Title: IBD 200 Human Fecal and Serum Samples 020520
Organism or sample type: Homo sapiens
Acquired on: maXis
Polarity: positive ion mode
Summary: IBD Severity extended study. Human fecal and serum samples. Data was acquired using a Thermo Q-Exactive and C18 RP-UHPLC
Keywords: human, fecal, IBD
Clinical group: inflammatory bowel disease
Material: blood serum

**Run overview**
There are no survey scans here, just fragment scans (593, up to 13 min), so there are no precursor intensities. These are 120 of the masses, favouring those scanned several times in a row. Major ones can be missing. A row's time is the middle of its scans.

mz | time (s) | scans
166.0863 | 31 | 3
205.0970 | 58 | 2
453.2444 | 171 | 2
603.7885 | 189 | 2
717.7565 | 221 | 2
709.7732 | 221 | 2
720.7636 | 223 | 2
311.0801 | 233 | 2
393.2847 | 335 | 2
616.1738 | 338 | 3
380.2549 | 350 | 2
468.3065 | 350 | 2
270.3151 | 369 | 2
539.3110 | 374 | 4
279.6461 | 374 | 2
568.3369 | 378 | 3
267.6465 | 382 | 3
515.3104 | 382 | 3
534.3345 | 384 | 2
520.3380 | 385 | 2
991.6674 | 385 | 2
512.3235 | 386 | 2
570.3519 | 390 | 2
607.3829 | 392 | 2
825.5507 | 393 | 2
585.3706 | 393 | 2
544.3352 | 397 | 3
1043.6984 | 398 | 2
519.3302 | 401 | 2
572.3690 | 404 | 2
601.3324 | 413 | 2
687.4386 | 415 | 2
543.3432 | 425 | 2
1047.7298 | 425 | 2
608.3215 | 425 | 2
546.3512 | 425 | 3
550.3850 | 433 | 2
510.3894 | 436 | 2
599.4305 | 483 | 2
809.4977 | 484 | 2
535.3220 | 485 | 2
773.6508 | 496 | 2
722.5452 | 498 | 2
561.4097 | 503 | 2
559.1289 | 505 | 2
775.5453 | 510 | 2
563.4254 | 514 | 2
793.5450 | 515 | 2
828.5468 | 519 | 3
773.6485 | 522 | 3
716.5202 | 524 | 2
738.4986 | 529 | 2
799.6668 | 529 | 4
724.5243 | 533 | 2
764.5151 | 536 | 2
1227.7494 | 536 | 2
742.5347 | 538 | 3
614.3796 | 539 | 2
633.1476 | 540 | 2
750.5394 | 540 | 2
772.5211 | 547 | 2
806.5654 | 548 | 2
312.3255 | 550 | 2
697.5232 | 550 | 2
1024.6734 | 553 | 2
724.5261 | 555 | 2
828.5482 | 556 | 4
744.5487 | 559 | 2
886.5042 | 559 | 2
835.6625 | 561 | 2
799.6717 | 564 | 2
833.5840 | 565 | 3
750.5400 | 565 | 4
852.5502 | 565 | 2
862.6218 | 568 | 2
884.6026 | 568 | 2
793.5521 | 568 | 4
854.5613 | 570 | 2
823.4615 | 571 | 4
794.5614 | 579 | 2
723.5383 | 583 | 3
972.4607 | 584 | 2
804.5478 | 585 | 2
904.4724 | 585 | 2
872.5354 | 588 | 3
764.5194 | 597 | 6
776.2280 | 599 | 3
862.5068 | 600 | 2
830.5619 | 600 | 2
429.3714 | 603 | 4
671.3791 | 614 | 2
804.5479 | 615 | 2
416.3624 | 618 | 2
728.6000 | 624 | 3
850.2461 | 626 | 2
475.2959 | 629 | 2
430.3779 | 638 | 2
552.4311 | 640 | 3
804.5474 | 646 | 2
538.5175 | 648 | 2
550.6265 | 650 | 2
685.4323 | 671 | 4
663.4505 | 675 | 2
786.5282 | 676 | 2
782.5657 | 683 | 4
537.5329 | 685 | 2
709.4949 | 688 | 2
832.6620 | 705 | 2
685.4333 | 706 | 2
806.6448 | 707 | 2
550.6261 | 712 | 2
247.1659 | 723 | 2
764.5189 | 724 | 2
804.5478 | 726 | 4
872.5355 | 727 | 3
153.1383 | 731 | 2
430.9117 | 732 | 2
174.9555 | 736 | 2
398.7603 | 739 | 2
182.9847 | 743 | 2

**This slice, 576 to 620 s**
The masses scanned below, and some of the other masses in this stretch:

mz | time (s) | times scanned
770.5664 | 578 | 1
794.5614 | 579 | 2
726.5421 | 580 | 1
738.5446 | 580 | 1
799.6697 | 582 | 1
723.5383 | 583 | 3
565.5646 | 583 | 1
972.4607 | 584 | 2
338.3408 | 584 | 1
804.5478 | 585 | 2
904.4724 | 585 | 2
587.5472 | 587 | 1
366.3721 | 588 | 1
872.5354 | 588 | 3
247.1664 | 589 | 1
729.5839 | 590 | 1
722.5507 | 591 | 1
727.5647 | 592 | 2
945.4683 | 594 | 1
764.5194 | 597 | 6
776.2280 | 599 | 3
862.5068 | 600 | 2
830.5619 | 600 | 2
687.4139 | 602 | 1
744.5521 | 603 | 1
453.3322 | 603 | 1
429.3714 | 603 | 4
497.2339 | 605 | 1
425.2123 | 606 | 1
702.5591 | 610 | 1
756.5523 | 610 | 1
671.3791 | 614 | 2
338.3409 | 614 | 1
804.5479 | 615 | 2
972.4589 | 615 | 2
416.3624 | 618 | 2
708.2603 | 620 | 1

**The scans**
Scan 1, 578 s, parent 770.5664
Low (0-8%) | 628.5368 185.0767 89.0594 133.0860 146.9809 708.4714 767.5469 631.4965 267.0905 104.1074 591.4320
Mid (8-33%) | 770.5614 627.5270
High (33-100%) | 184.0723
Best ion formula, uncertain: C43H81NO8P+. This spectrum alone may not be enough to confirm it.

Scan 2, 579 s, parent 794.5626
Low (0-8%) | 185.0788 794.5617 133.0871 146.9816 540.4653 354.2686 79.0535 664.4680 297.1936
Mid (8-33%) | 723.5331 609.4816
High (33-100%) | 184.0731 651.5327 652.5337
Best ion formula, uncertain: C45H81NO8P+. This scan alone may not settle the call. Confidence 0.58.
Peak formulas, by exact mass: 723.5331 C42H76O7P+ (loss of C3H5NO) | 540.4653 C32H62NO5+

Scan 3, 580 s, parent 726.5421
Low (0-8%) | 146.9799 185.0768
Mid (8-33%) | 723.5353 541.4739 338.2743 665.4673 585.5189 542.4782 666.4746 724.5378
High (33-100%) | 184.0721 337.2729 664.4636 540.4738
Ion formula C41H77NO7P+; adduct and structure open.

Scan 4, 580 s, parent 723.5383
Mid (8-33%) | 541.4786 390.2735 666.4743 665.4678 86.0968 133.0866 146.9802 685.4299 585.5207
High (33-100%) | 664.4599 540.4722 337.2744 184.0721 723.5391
Low-mass fragments fit 133.0866 C6H13O3+, 86.0968 C5H12N+. Formula candidates: C39H77N2NaO6P+ 0.12. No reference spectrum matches.

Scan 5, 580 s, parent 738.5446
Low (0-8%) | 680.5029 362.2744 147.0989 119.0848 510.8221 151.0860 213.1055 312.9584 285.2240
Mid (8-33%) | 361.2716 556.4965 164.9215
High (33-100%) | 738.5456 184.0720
Ion formula C42H77NO7P+; adduct and structure open. This scan alone may not settle the call.

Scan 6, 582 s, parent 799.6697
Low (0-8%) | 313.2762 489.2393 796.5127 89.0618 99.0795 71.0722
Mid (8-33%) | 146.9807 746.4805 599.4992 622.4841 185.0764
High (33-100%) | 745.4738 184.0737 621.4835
Best ion formula, uncertain: C46H92N2O6P+. Some main peaks are unassigned, so the spectrum may be mixed.

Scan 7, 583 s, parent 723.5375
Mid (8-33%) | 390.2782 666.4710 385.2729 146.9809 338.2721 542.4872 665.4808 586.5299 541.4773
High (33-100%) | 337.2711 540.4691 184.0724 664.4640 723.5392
Best ion formula, uncertain: C39H77N2NaO6P+.

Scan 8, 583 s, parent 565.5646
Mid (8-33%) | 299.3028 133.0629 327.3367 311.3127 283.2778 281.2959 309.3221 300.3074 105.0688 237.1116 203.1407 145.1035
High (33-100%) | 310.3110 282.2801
[M+H]+ of C36H72N2O2; a weak lead is N-[2-(hexadecanoylamino)ethyl]octadecanamide, CCCCCCCCCCCCCCCCCC(=O)NCCNC(=O)CCCCCCCCCCCCCCC or something close to it. This scan alone may not settle the call. Confidence 0.69.
Peak formulas, by exact mass: 327.3367 C20H43N2O+ | 310.3110 C20H40NO+ | 282.2801 C18H36NO+ | 281.2959 C18H37N2+

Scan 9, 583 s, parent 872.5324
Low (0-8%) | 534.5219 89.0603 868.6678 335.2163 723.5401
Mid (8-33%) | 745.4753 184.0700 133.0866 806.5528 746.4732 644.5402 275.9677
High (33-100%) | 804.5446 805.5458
Best ion formula, uncertain: C47H80NNaO10P+. Another ion of the same compound would help confirm this.

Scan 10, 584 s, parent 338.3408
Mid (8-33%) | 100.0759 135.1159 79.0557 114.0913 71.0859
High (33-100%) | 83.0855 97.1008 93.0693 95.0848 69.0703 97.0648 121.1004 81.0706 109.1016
Likely formula C22H43NO ([M+H]+, ion C22H44NO+). Confidence 0.92.
Peak formulas, by exact mass: 114.0913 C6H12NO+ | 109.1016 C8H13+ | 100.0759 C5H10NO+ | 97.1008 C7H13+ | 97.0648 C6H9O+ | 93.0693 C7H9+ | 83.0855 C6H11+ | 81.0706 C6H9+ | 71.0859 C5H11+ | 69.0703 C5H9+

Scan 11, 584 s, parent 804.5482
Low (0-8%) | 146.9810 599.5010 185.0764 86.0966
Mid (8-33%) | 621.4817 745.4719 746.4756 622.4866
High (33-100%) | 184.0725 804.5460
Ion formula C46H79NO8P+; adduct and structure open.

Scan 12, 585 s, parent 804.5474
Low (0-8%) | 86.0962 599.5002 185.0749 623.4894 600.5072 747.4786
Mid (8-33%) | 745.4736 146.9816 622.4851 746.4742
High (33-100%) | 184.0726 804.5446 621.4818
Ion formula C44H80NNaO8P+; adduct and structure open.

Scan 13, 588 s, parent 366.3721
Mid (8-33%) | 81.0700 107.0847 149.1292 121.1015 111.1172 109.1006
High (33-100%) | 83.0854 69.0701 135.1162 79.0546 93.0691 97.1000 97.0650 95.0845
A weak lead: FA 24:1 amide, C24H47NO, [M+H]+. Confidence 0.51.
Peak formulas, by exact mass: 121.1015 C9H13+ | 111.1172 C8H15+ | 97.0650 C6H9O+ | 83.0854 C6H11+ | 81.0700 C6H9+ | 79.0546 C6H7+ | 69.0701 C5H9+

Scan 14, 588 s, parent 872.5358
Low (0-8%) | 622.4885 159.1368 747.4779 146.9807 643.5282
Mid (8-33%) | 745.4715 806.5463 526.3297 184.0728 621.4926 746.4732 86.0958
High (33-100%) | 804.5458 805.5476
Best ion formula, uncertain: C47H80NNaO10P+. Another ion of the same compound would help confirm this.

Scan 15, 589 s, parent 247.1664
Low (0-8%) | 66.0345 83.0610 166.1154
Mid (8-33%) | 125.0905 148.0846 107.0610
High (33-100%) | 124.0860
Possibly a dimer of the ion at 124.0860. Low-mass fragments fit 83.0610 C4H7N2+. No confident formula. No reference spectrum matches.

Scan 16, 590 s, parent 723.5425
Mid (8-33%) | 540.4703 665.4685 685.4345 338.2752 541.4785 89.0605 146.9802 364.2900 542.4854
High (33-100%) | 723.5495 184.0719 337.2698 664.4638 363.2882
Best ion formula, uncertain: C41H76N2O6P+.

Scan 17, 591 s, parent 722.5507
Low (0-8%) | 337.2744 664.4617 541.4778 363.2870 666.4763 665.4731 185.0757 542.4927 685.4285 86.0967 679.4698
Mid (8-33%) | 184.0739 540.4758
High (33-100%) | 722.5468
Losses from the precursor: C6H12O6 to 542.4927. Low-mass fragments fit 86.0967 C5H12N+. No confident formula. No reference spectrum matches.

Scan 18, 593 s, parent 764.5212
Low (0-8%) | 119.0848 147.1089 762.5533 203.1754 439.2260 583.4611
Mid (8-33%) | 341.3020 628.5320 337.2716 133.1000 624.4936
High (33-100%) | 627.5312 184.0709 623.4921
Ion formula C43H75NO8P+; adduct and structure open.

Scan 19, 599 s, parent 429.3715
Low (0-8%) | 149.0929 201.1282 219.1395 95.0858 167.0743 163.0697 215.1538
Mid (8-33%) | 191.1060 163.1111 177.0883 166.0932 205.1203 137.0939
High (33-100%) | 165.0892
Ion formula C29H49O2+; adduct and structure open. This scan alone may not settle the call. Some main peaks are unassigned, so the spectrum may be mixed.

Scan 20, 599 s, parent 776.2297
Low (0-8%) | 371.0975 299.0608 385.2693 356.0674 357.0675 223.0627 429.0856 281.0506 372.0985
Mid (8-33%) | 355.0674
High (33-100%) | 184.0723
Reads as siloxane background ion. This scan alone may not settle the call. Confidence 0.93.

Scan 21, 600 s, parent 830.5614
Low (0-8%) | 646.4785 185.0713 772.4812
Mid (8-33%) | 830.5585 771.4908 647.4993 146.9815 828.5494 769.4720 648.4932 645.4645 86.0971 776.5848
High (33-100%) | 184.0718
Ion formula C46H82NNaO8P+; adduct and structure open. Confidence 0.93. Likely class: Glycerophospholipids. This scan alone may not settle the call.
Peak formulas, by exact mass: 646.4785 C33H70NNaO7P+ | 146.9815 C2H5NaO4P+ | 86.0971 C5H12N+

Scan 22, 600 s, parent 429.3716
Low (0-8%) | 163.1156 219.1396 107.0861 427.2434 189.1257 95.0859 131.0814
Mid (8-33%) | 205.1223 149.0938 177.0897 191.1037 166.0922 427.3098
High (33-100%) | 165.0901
Ion formula C29H49O2+; adduct and structure open. This scan alone may not settle the call.

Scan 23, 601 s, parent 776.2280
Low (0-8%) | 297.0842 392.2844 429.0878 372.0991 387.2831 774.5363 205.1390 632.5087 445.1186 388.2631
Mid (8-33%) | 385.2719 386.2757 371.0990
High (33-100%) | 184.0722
Reads as siloxane background ion. This scan alone may not settle the call. Confidence 0.93.

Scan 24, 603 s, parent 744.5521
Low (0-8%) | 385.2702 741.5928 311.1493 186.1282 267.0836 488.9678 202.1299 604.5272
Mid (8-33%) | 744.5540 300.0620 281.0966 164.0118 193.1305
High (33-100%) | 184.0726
Ion formula C41H79NO8P+; adduct and structure open.

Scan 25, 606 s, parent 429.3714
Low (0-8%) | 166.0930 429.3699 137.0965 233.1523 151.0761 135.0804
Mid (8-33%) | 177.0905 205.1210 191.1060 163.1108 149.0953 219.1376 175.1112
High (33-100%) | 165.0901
Ion formula C29H49O2+; adduct and structure open. This scan alone may not settle the call.

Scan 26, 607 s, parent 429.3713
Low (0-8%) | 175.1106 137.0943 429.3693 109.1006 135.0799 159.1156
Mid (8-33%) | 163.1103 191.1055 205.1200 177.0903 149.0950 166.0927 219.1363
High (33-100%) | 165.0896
Ion formula C29H49O2+; adduct and structure open. This scan alone may not settle the call.

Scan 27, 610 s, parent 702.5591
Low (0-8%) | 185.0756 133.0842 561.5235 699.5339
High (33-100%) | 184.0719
Ion formula C39H78N2O6P+; adduct and structure open. What was isolated is the M+1 isotope of that ion.

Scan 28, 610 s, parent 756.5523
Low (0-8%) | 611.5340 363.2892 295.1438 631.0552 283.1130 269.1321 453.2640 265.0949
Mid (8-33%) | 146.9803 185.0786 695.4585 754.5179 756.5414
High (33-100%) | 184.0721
Ion formula C42H79NO8P+; adduct and structure open.

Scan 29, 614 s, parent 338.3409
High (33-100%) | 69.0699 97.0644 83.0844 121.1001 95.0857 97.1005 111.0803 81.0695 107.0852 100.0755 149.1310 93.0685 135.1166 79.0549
A weak lead: FA 22:1 amide, C22H43NO, [M+H]+. Confidence 0.53.
Peak formulas, by exact mass: 135.1166 C10H15+ | 111.0803 C7H11O+ | 107.0852 C8H11+ | 100.0755 C5H10NO+ | 97.0644 C6H9O+ | 95.0857 C7H11+ | 81.0695 C6H9+ | 79.0549 C6H7+ | 69.0699 C5H9+

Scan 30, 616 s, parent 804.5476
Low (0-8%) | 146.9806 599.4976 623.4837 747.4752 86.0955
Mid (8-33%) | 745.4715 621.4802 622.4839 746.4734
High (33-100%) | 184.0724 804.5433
Ion formula C46H79NO8P+; adduct and structure open.

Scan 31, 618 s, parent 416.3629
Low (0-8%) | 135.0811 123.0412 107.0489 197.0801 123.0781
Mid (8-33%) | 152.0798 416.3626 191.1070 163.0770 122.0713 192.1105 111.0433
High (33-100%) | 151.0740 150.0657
Low-mass fragments fit 135.0811 C9H11O+, 122.0713 C6H8N3+. No confident formula. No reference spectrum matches.

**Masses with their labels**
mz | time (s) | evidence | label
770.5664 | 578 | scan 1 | tentatively C43H81NO8P+
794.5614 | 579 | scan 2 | tentatively C45H81NO8P+
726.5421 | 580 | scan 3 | probably C41H77NO7P+
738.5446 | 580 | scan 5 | probably C42H77NO7P+
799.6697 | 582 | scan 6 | tentatively C46H92N2O6P+ (the spectrum may be mixed)
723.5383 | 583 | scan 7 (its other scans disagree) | tentatively C39H77N2NaO6P+
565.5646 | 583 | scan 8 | tentatively N-[2-(hexadecanoylamino)ethyl]octadecanamide or an isomer, C36H72N2O2 [M+H]+, usually a lab contaminant
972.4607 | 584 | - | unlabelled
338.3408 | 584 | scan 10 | probably C22H43NO [M+H]+
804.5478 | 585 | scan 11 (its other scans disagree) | probably C46H79NO8P+
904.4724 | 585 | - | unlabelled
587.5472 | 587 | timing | probably [M+Na]+ of the molecule that gives 565.5646 (tentatively N-[2-(hexadecanoylamino)ethyl]octadecanamide or an isomer), usually a lab contaminant
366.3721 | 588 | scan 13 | tentatively FA 24:1 amide, C24H47NO [M+H]+, usually a lab contaminant
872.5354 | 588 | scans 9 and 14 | tentatively C47H80NNaO10P+
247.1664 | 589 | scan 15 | unlabelled
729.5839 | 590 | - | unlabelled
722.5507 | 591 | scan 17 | unlabelled
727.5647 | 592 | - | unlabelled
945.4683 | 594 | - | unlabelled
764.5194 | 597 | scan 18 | probably C43H75NO8P+
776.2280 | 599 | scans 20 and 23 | probably a siloxane background ion
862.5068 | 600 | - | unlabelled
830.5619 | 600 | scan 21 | probably C46H82NNaO8P+
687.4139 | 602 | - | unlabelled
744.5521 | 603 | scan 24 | probably C41H79NO8P+
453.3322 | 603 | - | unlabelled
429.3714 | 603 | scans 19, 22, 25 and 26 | probably C29H49O2+ (the spectrum may be mixed)
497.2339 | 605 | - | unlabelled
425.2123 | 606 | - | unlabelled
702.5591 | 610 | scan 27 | perhaps an isotope peak of C39H78N2O6P+
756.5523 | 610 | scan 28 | probably C42H79NO8P+
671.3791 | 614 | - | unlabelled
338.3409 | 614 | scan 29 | tentatively FA 22:1 amide, C22H43NO [M+H]+, usually a lab contaminant
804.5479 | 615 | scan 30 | probably C46H79NO8P+
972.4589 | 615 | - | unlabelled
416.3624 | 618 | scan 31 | unlabelled
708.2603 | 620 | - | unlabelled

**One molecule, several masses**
- At 583 s, 2 masses probably come from one molecule, tentatively N-[2-(hexadecanoylamino)ethyl]octadecanamide or an isomer (C36H72N2O2), usually a lab contaminant: 565.5646 [M+H]+ and 587.5472 [M+Na]+.